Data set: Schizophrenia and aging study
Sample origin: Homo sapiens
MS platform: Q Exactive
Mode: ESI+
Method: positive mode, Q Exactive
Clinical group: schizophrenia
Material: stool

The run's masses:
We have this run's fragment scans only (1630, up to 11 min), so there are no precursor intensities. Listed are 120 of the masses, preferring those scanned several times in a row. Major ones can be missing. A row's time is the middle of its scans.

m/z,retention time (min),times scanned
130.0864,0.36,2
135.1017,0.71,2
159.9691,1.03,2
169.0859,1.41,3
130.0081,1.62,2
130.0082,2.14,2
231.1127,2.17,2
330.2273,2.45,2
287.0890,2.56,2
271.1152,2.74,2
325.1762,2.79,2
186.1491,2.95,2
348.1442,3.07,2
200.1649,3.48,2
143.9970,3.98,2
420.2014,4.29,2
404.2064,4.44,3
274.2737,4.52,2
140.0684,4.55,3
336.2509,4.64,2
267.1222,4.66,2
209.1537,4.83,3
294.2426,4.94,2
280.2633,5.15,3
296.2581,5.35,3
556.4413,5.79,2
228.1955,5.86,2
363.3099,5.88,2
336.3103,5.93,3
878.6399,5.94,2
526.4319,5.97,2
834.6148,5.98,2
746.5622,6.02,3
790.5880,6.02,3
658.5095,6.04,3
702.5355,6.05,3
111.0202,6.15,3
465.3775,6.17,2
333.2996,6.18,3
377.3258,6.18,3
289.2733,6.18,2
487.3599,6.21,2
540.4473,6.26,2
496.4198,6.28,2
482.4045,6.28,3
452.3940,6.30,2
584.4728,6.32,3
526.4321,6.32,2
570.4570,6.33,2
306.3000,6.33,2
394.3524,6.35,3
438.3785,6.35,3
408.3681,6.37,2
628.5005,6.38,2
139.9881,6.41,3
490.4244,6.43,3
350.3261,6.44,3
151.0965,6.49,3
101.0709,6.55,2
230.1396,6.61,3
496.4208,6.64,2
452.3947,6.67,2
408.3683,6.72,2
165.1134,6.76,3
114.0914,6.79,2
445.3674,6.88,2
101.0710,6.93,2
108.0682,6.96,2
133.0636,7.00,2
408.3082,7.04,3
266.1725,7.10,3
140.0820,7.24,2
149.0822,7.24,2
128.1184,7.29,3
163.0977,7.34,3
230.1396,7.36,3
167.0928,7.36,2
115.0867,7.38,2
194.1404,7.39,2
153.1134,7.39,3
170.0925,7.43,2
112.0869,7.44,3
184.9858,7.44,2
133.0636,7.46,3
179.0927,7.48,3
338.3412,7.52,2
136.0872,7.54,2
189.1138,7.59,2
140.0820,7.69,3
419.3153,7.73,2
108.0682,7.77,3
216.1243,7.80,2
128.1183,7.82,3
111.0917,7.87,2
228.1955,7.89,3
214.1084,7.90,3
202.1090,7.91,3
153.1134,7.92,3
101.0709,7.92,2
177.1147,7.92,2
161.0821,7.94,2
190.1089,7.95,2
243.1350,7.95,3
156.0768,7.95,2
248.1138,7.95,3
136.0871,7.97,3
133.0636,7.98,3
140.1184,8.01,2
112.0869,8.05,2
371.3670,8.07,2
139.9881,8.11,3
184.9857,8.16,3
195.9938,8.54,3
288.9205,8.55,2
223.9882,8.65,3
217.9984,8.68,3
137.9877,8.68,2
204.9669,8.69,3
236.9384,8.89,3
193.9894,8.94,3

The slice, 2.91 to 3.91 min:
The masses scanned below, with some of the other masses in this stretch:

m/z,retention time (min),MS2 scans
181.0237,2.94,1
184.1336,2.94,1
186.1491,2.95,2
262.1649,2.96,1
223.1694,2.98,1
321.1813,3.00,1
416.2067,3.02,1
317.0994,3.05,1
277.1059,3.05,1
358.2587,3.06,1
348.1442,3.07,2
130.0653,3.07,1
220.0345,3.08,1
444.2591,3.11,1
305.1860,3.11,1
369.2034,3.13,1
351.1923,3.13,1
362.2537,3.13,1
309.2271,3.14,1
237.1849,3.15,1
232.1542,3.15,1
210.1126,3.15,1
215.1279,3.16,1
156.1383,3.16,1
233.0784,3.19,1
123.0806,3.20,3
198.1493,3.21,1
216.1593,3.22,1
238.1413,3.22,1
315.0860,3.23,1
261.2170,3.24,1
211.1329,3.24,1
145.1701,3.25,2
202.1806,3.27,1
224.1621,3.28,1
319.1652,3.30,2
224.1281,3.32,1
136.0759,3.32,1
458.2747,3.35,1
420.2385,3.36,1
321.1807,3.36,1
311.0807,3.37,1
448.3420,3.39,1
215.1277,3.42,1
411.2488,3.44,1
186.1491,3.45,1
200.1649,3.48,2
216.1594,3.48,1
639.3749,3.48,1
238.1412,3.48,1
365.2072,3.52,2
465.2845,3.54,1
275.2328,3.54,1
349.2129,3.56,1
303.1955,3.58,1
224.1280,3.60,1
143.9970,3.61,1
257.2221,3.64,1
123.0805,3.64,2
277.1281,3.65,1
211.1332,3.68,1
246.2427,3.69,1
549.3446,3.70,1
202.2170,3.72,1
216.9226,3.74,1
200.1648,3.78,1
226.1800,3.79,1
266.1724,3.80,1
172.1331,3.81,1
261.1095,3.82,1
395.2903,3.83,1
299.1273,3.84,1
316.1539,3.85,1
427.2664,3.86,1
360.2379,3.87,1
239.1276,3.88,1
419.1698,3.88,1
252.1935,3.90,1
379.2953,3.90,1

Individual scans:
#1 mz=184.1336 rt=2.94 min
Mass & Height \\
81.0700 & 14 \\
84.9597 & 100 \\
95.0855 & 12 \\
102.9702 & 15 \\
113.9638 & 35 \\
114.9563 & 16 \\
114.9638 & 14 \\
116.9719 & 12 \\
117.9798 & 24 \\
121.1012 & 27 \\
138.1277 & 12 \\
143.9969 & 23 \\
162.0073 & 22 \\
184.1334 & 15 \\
Ion formula probably C10H18NO2+. Another ion of the same compound would help confirm this. Much of the strong signal is not assigned to this ion.

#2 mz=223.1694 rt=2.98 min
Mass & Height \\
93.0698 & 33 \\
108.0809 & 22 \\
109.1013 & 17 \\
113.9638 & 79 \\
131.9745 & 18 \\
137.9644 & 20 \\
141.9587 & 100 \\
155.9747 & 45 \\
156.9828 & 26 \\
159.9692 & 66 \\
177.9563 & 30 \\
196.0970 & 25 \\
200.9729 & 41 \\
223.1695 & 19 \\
Likely formula C14H22O2 ([M+H]+, ion C14H23O2+). Much of the strong signal is not assigned to this ion.

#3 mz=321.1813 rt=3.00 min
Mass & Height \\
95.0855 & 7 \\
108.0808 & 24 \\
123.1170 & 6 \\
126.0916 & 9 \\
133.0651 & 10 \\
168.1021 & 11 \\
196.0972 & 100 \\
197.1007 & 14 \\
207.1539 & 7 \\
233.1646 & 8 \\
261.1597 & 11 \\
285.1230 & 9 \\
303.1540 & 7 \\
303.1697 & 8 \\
Ion formula probably C17H25N2O4+.
Peaks: m/z 95.0855 C7H11+; m/z 108.0808 C7H10N+; m/z 123.1170 C9H15+; m/z 126.0916 C7H12NO+; m/z 133.0651 C9H9O+; m/z 168.1021 C9H14NO2+; m/z 196.0972 C10H14NO3+; m/z 233.1646 C14H21N2O+ loss of C3H4O3; m/z 261.1597 C15H21N2O2+ loss of C2H4O2; m/z 303.1697 C17H23N2O3+ loss of H2O

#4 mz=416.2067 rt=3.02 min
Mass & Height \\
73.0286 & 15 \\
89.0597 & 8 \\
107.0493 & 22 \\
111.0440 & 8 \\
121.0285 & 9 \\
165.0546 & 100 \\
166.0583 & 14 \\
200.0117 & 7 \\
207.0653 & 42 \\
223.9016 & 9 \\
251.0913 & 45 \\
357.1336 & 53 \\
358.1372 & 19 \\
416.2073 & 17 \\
Ion formula probably C23H30NO6+.
Peaks: m/z 73.0286 C3H5O2+; m/z 107.0493 C7H7O+; m/z 111.0440 C6H7O2+; m/z 121.0285 C7H5O2+; m/z 165.0546 C9H9O3+; m/z 207.0653 C11H11O4+; m/z 251.0913 C13H15O5+; m/z 357.1336 C20H21O6+ loss of C3H9N; m/z 416.2073 C23H30NO6+ (precursor)

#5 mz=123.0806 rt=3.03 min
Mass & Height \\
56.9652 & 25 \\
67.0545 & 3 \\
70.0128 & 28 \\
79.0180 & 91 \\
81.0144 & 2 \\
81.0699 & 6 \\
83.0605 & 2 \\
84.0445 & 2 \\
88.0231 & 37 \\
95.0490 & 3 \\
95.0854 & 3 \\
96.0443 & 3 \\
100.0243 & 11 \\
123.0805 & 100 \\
Likely formula C8H10O ([M+H]+, ion C8H11O+).

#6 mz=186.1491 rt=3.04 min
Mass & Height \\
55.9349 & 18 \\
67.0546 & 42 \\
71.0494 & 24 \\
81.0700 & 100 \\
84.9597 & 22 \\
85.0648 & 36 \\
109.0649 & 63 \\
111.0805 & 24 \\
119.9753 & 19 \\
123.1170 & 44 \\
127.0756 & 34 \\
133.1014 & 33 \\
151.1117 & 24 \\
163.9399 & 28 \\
Likely formula C10H16O2 ([M+NH4]+, ion C10H20NO2+).
Peaks: m/z 67.0546 C5H7+; m/z 71.0494 C4H7O+; m/z 81.0700 C6H9+; m/z 85.0648 C5H9O+; m/z 109.0649 C7H9O+; m/z 111.0805 C7H11O+ loss of C3H9NO; m/z 123.1170 C9H15+ loss of CH5NO2; m/z 127.0756 C7H11O2+ loss of C3H9N; m/z 133.1014 C10H13+ loss of 2 H2O + NH3; m/z 151.1117 C10H15O+ loss of H2O + NH3

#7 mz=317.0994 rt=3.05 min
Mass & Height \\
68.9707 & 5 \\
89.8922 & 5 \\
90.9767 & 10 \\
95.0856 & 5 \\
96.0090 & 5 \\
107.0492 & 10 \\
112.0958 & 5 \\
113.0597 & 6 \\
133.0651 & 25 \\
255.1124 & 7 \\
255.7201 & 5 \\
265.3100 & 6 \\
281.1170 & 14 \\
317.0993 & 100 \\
Ion formula probably C15H18NaO6+. Another ion of the same compound would help confirm this.

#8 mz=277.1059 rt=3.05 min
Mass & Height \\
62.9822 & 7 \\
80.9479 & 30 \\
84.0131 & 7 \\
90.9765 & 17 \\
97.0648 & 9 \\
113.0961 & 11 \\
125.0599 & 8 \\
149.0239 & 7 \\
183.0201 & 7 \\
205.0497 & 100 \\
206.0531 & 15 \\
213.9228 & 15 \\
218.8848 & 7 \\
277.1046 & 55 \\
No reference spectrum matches. Formula: undetermined. Small ions: 125.0599 C7H9O2+, 113.0961 C7H13O+, 97.0648 C6H9O+.

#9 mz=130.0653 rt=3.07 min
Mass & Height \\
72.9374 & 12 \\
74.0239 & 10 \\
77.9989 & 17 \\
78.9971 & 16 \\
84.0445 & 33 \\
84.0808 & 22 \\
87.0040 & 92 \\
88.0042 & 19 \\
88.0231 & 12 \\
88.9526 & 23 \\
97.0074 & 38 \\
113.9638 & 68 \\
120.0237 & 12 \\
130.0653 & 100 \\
Ion formula probably C9H8N+. Another ion of the same compound would help confirm this. Much of the strong signal is not assigned to this ion.

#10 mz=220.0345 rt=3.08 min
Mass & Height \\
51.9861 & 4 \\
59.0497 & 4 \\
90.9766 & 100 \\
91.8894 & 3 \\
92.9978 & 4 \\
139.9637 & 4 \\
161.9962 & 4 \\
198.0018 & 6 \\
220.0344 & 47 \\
Likely inorganic or metal-containing ion.

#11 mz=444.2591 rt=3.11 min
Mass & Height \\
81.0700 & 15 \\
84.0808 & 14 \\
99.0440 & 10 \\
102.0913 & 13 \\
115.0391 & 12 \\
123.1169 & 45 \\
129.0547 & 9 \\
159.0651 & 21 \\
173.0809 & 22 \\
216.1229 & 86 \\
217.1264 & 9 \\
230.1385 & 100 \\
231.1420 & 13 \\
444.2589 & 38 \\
Ion formula probably C22H38NO8+.
Ranked candidates for C22H37NO8 [M+H]+: 0.12 CCOC(=O)CCC(=O)OCCN1C(C)(C)CC(OC(=O)CCC(=O)OC)CC1(C)C (in silico); 0.88 other
Peaks: m/z 81.0700 C6H9+; m/z 84.0808 C5H10N+; m/z 99.0440 C5H7O2+; m/z 102.0913 C5H12NO+; m/z 115.0391 C5H7O3+; m/z 123.1169 C9H15+; m/z 129.0547 C6H9O3+; m/z 159.0651 C7H11O4+; m/z 173.0809 C8H13O4+; m/z 216.1229 C10H18NO4+; m/z 230.1385 C11H20NO4+; m/z 444.2589 C22H38NO8+ (precursor)

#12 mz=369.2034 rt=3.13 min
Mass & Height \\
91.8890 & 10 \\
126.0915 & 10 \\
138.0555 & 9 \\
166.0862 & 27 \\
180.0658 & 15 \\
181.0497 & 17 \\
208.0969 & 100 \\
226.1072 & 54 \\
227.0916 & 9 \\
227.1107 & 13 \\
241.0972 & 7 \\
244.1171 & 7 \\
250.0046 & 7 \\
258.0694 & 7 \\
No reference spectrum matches. Formula: undetermined. Small ions: 138.0555 C7H8NO2+, 126.0915 C7H12NO+.

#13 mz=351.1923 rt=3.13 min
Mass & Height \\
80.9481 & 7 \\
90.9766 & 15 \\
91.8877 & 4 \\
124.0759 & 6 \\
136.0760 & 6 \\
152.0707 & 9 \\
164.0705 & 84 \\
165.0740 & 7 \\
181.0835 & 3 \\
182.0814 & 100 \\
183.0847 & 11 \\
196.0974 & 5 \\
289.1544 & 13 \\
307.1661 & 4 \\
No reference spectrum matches. Formula: undetermined. Small ions: 152.0707 C8H10NO2+, 136.0760 C8H10NO+, 124.0759 C7H10NO+.

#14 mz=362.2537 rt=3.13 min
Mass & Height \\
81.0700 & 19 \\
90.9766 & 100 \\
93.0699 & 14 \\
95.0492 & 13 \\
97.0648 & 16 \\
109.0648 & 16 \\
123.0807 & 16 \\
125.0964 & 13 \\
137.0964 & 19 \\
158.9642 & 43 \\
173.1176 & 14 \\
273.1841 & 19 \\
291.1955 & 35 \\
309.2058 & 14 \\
Likely formula C18H32O6 ([M+NH4]+, ion C18H36NO6+).
Peaks: m/z 81.0700 C6H9+; m/z 93.0699 C7H9+; m/z 95.0492 C6H7O+; m/z 97.0648 C6H9O+; m/z 109.0648 C7H9O+; m/z 123.0807 C8H11O+; m/z 125.0964 C8H13O+; m/z 137.0964 C9H13O+; m/z 173.1176 C9H17O3+; m/z 273.1841 C18H25O2+; m/z 291.1955 C18H27O3+; m/z 309.2058 C18H29O4+ loss of 2 H2O + NH3

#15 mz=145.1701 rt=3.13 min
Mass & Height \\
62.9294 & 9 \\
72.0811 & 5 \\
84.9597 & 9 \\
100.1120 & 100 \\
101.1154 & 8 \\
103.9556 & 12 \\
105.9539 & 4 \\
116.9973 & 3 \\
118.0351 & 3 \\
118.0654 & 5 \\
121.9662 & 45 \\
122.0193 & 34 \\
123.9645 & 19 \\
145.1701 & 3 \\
Likely formula C8H20N2 ([M+H]+, ion C8H21N2+). Much of the strong signal is not assigned to this ion.

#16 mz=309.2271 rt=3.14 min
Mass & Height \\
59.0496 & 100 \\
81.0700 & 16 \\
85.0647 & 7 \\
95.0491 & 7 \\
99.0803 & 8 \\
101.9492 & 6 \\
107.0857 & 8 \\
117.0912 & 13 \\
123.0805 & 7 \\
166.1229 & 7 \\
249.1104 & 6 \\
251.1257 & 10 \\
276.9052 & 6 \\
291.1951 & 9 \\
Tentatively PPG (5), CC(O)COC(C)COC(C)COC(C)COC(C)CO (C15H32O6, [M+H]+). Likely class: Organooxygen compounds.
Ranked candidates for C15H32O6 [M+H]+: 0.68 PPG (5), CC(O)COC(C)COC(C)COC(C)COC(C)CO; 0.05 CC(O)COC(C)COCC(C)OCC(C)OCC(C)O; 0.04 2-[2-(2-hydroxypropoxy)propoxy]-7-methyloctane-1,5,7-triol, CC(O)COC(C)COC(CO)CCC(O)CC(C)(C)O; 0.23 other
Peaks: m/z 59.0496 C3H7O+; m/z 81.0700 C6H9+; m/z 85.0647 C5H9O+; m/z 95.0491 C6H7O+; m/z 99.0803 C6H11O+; m/z 107.0857 C8H11+; m/z 117.0912 C6H13O2+; m/z 123.0805 C8H11O+

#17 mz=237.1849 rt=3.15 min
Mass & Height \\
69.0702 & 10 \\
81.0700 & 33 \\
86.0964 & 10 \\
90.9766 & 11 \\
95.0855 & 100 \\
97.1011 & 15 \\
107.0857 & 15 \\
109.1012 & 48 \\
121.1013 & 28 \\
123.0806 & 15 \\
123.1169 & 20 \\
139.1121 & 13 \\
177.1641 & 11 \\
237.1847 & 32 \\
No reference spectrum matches. Formula: undetermined. Losses from the precursor: C2H4O2 to 177.1641. Small ions: 139.1121 C9H15O+, 123.1169 C9H15+, 123.0806 C8H11O+, 121.1013 C9H13+, 109.1012 C8H13+, 107.0857 C8H11+, 97.1011 C7H13+, 95.0855 C7H11+, 86.0964 C5H12N+, 81.0700 C6H9+, 69.0702 C5H9+.

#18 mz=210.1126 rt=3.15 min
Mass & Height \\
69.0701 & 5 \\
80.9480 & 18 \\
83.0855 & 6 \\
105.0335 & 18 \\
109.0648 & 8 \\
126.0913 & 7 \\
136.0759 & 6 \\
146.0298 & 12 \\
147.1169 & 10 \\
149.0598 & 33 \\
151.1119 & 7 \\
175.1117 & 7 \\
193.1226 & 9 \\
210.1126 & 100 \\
Tentatively N,N-bis(2-hydroxyethyl)benzamide, O=C(c1ccccc1)N(CCO)CCO (C11H15NO3, [M+H]+).
Ranked candidates for C11H15NO3 [M+H]+: 0.65 N,N-bis(2-hydroxyethyl)benzamide, O=C(c1ccccc1)N(CCO)CCO; 0.35 other
Peaks: m/z 69.0701 C5H9+; m/z 83.0855 C6H11+; m/z 105.0335 C7H5O+; m/z 109.0648 C7H9O+; m/z 126.0913 C7H12NO+ loss of C4H4O2; m/z 136.0759 C8H10NO+ loss of C3H6O2; m/z 149.0598 C9H9O2+ loss of C2H7NO; m/z 151.1119 C10H15O+ loss of CHNO2; m/z 210.1126 C11H16NO3+ (precursor)

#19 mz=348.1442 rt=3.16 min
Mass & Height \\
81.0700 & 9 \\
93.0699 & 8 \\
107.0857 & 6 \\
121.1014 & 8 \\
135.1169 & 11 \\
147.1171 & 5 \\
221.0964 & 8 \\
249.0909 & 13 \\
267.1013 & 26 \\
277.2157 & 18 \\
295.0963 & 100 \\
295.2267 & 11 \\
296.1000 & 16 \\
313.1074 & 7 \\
Likely formula C18H18O6 ([M+NH4]+, ion C18H22NO6+).
Ranked candidates for C18H18O6 [M+NH4]+: 0.20 O=C(O)CCc1ccc(O)c(-c2cc(CCC(=O)O)ccc2O)c1; 0.05 2,2-bis(3-hydroxyphenyl)hexanedioic acid, O=C(O)CCCC(C(=O)O)(c1cccc(O)c1)c1cccc(O)c1; 0.75 other
Peaks: m/z 81.0700 C6H9+; m/z 93.0699 C7H9+; m/z 107.0857 C8H11+; m/z 121.1014 C9H13+; m/z 135.1169 C10H15+; m/z 147.1171 C11H15+; m/z 221.0964 C16H13O+; m/z 249.0909 C17H13O2+; m/z 267.1013 C17H15O3+; m/z 295.0963 C18H15O4+ loss of 2 H2O + NH3; m/z 313.1074 C18H17O5+ loss of H2O + NH3

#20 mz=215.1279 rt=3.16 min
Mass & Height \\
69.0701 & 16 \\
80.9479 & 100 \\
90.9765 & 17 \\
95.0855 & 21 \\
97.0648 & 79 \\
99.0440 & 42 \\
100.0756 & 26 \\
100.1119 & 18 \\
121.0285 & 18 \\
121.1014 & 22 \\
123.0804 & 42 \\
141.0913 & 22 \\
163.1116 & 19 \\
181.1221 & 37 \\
Ion formula probably C11H19O4+.
Peaks: m/z 69.0701 C5H9+; m/z 95.0855 C7H11+; m/z 97.0648 C6H9O+; m/z 99.0440 C5H7O2+; m/z 121.1014 C9H13+ loss of C2H6O4; m/z 123.0804 C8H11O+ loss of C3H8O3; m/z 141.0913 C8H13O2+ loss of C3H6O2

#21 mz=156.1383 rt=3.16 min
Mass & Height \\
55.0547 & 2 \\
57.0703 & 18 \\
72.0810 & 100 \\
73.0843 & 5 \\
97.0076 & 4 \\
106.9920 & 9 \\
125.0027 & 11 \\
Likely formula C9H17NO ([M+H]+, ion C9H18NO+).
Peaks: m/z 57.0703 C4H9+ loss of C5H9NO; m/z 72.0810 C4H10N+ loss of C5H8O

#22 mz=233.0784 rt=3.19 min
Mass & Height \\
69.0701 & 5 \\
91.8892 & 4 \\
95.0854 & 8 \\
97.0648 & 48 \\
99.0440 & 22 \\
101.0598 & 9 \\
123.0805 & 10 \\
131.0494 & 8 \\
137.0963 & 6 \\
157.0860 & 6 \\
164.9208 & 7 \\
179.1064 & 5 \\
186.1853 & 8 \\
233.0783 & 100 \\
Ion formula probably C11H14NaO4+. A better scan would help confirm this.
Peaks: m/z 69.0701 C5H9+; m/z 95.0854 C7H11+; m/z 97.0648 C6H9O+; m/z 99.0440 C5H7O2+; m/z 101.0598 C5H9O2+; m/z 123.0805 C8H11O+; m/z 131.0494 C9H7O+; m/z 137.0963 C9H13O+ loss of C2HNaO3; m/z 157.0860 C8H13O3+ loss of C3HNaO; m/z 233.0783 C11H14NaO4+ (precursor)

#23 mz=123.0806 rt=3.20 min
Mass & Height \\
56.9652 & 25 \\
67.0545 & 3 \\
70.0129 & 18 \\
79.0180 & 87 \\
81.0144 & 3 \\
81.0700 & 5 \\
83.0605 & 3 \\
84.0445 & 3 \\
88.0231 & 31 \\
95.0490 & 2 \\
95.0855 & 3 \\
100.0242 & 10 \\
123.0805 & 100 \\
Likely formula C8H10O ([M+H]+, ion C8H11O+).
Peaks: m/z 79.0180 C5H3O+ loss of C3H8; m/z 81.0700 C6H9+ loss of C2H2O; m/z 123.0805 C8H11O+ (precursor)

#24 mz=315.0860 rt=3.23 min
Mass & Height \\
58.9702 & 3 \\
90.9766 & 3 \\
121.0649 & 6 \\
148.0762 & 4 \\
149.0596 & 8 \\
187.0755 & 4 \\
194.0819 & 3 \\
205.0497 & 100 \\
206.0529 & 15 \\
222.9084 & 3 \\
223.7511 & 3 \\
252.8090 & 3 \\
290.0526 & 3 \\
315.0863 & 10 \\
The ion is C17H15O6+.
Peaks: m/z 121.0649 C8H9O+; m/z 149.0596 C9H9O2+; m/z 205.0497 C11H9O4+; m/z 315.0863 C17H15O6+ (precursor)

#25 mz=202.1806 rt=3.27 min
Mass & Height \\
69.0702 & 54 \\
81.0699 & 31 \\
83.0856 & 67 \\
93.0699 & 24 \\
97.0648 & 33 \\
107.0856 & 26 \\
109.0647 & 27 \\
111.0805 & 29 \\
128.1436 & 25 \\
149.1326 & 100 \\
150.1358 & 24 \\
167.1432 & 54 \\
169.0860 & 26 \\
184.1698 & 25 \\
The ion is C11H24NO2+.
Peaks: m/z 69.0702 C5H9+; m/z 81.0699 C6H9+; m/z 83.0856 C6H11+; m/z 93.0699 C7H9+; m/z 97.0648 C6H9O+; m/z 107.0856 C8H11+; m/z 109.0647 C7H9O+; m/z 111.0805 C7H11O+; m/z 149.1326 C11H17+ loss of 2 H2O + NH3; m/z 167.1432 C11H19O+ loss of H2O + NH3; m/z 184.1698 C11H22NO+ loss of H2O

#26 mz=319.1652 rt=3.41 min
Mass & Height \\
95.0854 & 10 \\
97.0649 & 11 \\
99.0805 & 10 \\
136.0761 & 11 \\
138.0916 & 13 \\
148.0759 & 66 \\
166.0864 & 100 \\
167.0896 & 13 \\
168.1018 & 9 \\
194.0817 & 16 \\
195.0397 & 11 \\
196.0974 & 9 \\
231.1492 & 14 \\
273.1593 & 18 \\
Likely formula C17H22N2O4 ([M+H]+, ion C17H23N2O4+).
Peaks: m/z 95.0854 C7H11+; m/z 97.0649 C6H9O+; m/z 99.0805 C6H11O+; m/z 136.0761 C8H10NO+; m/z 138.0916 C8H12NO+; m/z 148.0759 C9H10NO+; m/z 166.0864 C9H12NO2+; m/z 168.1018 C9H14NO2+; m/z 194.0817 C10H12NO3+; m/z 195.0397 C8H7N2O4+; m/z 196.0974 C10H14NO3+; m/z 231.1492 C14H19N2O+ loss of C3H4O3; m/z 273.1593 C16H21N2O2+ loss of CH2O2

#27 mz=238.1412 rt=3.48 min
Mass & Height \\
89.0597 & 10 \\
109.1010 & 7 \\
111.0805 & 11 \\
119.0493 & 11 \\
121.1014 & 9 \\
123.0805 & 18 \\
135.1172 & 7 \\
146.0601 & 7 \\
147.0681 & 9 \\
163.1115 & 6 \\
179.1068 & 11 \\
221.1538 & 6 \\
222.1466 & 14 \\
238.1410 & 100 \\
The ion is C11H21NNaO3+. Another ion of the same compound would help confirm this.
Peaks: m/z 109.1010 C8H13+; m/z 111.0805 C7H11O+; m/z 119.0493 C8H7O+; m/z 121.1014 C9H13+; m/z 123.0805 C8H11O+; m/z 135.1172 C10H15+; m/z 163.1115 C11H15O+; m/z 179.1068 C11H15O2+; m/z 238.1410 C11H21NNaO3+ (precursor)

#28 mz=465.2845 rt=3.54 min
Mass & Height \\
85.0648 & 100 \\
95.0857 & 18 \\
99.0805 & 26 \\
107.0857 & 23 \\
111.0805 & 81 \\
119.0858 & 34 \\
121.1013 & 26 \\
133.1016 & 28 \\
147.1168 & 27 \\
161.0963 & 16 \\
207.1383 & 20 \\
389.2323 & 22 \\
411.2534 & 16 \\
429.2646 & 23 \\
The ion is C26H41O7+.
Peaks: m/z 85.0648 C5H9O+; m/z 95.0857 C7H11+; m/z 99.0805 C6H11O+; m/z 107.0857 C8H11+; m/z 111.0805 C7H11O+; m/z 119.0858 C9H11+; m/z 121.1013 C9H13+; m/z 133.1016 C10H13+; m/z 147.1168 C11H15+; m/z 161.0963 C11H13O+; m/z 207.1383 C13H19O2+; m/z 389.2323 C23H33O5+ loss of C3H8O2; m/z 411.2534 C26H35O4+ loss of 3 H2O; m/z 429.2646 C26H37O5+ loss of 2 H2O

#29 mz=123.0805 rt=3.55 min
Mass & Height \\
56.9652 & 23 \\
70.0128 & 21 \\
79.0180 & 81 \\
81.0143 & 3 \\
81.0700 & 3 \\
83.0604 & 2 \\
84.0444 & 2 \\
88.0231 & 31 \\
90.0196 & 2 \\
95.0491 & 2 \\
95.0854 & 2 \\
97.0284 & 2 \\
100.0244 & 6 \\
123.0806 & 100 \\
Likely formula C8H10O ([M+H]+, ion C8H11O+).
Peaks: m/z 79.0180 C5H3O+ loss of C3H8; m/z 123.0806 C8H11O+ (precursor)

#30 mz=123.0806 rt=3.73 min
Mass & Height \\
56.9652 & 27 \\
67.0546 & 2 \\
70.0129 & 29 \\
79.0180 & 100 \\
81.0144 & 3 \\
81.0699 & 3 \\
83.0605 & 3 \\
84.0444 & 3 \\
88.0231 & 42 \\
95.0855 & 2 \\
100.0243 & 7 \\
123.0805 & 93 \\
Likely formula C8H10O ([M+H]+, ion C8H11O+).
Peaks: m/z 79.0180 C5H3O+ loss of C3H8; m/z 123.0805 C8H11O+ (precursor)

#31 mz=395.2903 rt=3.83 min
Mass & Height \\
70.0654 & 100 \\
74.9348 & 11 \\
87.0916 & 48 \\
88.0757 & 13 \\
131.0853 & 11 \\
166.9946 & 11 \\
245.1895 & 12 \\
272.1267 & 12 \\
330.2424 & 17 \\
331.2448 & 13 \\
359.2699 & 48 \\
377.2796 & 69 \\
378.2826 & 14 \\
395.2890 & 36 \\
The ion is C22H39N2O4+.
Peaks: m/z 70.0654 C4H8N+; m/z 87.0916 C4H11N2+; m/z 88.0757 C4H10NO+; m/z 131.0853 C10H11+; m/z 245.1895 C17H25O+; m/z 330.2424 C21H32NO2+; m/z 359.2699 C22H35N2O2+ loss of 2 H2O; m/z 377.2796 C22H37N2O3+ loss of H2O; m/z 395.2890 C22H39N2O4+ (precursor)

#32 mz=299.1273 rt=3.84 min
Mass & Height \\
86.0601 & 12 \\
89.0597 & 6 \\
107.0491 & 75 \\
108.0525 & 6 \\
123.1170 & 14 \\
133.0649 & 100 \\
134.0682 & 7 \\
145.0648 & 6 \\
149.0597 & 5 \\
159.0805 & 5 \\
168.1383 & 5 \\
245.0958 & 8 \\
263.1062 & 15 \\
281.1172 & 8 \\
The ion is C18H19O4+. Likely class: Furanoid lignans.
Peaks: m/z 107.0491 C7H7O+; m/z 133.0649 C9H9O+; m/z 145.0648 C10H9O+; m/z 149.0597 C9H9O2+; m/z 159.0805 C11H11O+; m/z 245.0958 C18H13O+ loss of 3 H2O; m/z 263.1062 C18H15O2+ loss of 2 H2O; m/z 281.1172 C18H17O3+ loss of H2O

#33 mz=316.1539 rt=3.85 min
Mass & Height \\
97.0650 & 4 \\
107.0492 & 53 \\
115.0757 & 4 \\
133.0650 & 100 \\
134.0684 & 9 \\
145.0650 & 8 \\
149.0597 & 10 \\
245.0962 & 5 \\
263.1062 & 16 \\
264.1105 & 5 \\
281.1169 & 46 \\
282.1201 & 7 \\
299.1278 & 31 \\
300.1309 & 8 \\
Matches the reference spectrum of Enterolactone. Formula C18H18O4, ion [M+NH4]+, structure O=C1OCC(Cc2cccc(O)c2)C1Cc1cccc(O)c1. Compound class: Furanoid lignans.
Peaks: m/z 107.0492 C7H7O+ from *Cc1cccc(O)c1; m/z 133.0650 C9H9O+; m/z 145.0650 C10H9O+; m/z 149.0597 C9H9O2+; m/z 245.0962 C18H13O+; m/z 263.1062 C18H15O2+ loss of 2 H2O + NH3; m/z 281.1169 C18H17O3+ loss of H2O + NH3; m/z 299.1278 C18H19O4+ loss of NH3

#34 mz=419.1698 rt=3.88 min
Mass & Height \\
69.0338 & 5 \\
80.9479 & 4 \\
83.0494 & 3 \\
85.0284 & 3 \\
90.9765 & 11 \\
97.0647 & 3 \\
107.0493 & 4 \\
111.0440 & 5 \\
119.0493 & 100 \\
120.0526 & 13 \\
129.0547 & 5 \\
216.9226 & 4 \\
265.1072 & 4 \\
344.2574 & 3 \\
The ion is C22H27O8+. Likely class: Benzene and substituted derivatives.
Ranked candidates for C22H26O8 [M+H]+: 0.14 Cc1ccc(C(=O)OCC(O)C(O)C(O)C(O)COC(=O)c2ccc(C)cc2)cc1 (in silico); 0.86 other
Peaks: m/z 69.0338 C4H5O+; m/z 111.0440 C6H7O2+; m/z 119.0493 C8H7O+; m/z 129.0547 C6H9O3+; m/z 265.1072 C14H17O5+

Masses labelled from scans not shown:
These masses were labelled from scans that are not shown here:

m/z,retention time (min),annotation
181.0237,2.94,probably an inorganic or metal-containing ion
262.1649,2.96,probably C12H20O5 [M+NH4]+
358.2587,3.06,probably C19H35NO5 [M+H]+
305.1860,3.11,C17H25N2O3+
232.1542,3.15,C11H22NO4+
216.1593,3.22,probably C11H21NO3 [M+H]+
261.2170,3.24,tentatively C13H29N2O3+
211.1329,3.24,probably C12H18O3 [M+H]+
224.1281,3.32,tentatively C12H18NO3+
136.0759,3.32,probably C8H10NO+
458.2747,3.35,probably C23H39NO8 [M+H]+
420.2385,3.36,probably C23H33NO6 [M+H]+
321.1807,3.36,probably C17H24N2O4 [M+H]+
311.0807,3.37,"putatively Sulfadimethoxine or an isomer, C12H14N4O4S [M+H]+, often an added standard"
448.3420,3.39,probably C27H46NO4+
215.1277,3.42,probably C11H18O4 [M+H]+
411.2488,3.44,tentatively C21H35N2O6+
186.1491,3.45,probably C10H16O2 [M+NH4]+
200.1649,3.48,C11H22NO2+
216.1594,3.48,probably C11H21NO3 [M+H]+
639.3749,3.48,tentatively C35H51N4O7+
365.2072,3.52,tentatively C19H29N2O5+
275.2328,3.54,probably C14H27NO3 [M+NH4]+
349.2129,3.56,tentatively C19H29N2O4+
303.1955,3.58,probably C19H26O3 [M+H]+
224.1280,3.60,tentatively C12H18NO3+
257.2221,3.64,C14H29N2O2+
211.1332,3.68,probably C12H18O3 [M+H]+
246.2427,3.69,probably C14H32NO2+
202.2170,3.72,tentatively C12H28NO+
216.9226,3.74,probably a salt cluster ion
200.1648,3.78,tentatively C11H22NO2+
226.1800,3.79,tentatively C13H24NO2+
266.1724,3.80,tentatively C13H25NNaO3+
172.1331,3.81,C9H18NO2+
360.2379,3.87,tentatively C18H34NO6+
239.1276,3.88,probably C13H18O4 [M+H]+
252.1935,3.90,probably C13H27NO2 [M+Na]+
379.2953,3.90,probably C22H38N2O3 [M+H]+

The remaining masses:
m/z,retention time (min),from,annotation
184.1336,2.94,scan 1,tentatively C10H18NO2+ (the spectrum may be mixed)
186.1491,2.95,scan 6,probably C10H16O2 [M+NH4]+
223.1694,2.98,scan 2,probably C14H22O2 [M+H]+ (the spectrum may be mixed)
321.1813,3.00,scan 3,tentatively C17H25N2O4+
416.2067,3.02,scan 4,tentatively C23H30NO6+
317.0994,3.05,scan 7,tentatively C15H18NaO6+
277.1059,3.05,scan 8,unlabelled
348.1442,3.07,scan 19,probably C18H18O6 [M+NH4]+
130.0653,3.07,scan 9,tentatively C9H8N+ (the spectrum may be mixed)
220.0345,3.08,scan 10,probably an inorganic or metal-containing ion
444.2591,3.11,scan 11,tentatively C22H38NO8+
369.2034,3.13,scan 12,unlabelled
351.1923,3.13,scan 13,unlabelled
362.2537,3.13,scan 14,probably C18H32O6 [M+NH4]+
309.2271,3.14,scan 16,"tentatively PPG (5), C15H32O6 [M+H]+, usually a lab contaminant"
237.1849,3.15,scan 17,unlabelled
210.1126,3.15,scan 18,"tentatively N,N-bis(2-hydroxyethyl)benzamide, C11H15NO3 [M+H]+, usually a lab contaminant"
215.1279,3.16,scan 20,tentatively C11H19O4+
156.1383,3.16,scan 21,probably C9H17NO [M+H]+
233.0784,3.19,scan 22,tentatively C11H14NaO4+
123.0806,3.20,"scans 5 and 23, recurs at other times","probably C8H10O [M+H]+ (perhaps background, or a peak's tail)"
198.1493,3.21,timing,probably [M+H-H2O]+ of the molecule that gives 216.1593 (C11H21NO3)
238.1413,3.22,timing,probably [M+Na]+ of the molecule that gives 216.1593 (C11H21NO3)
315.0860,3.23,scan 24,C17H15O6+
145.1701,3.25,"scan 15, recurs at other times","probably C8H20N2 [M+H]+ (the spectrum may be mixed) (perhaps background, or a peak's tail)"
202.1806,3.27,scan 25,C11H24NO2+
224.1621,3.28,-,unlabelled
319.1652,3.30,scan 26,probably C17H22N2O4 [M+H]+
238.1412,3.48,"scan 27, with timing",probably [M+Na]+ of the molecule that gives 216.1594 (C11H21NO3)
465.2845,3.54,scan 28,C26H41O7+
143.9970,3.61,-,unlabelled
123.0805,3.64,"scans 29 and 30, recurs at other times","probably C8H10O [M+H]+ (perhaps background, or a peak's tail)"
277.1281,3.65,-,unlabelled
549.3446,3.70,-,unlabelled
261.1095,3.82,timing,probably [M+Na]+ of the molecule that gives 239.1276 (C13H18O4)
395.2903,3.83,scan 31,C22H39N2O4+
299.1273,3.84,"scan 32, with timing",probably [M+H]+ of the molecule that gives 316.1539 (putatively Enterolactone)
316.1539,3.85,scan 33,"putatively Enterolactone, C18H18O4 [M+NH4]+"
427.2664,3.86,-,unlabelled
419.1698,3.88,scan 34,C22H27O8+

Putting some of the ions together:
- At 3.22 min, 3 masses probably come from one molecule, C11H21NO3: 216.1593 [M+H]+, 238.1413 [M+Na]+ and 198.1493 [M+H-H2O]+.
- At 3.48 min, 2 masses probably come from one molecule, C11H21NO3: 216.1594 [M+H]+ and 238.1412 [M+Na]+.
- At 3.85 min, 2 masses probably come from one molecule, putatively Enterolactone (C18H18O4): 316.1539 [M+NH4]+ and 299.1273 [M+H]+.
- At 3.88 min, 2 masses probably come from one molecule, C13H18O4: 239.1276 [M+H]+ and 261.1095 [M+Na]+.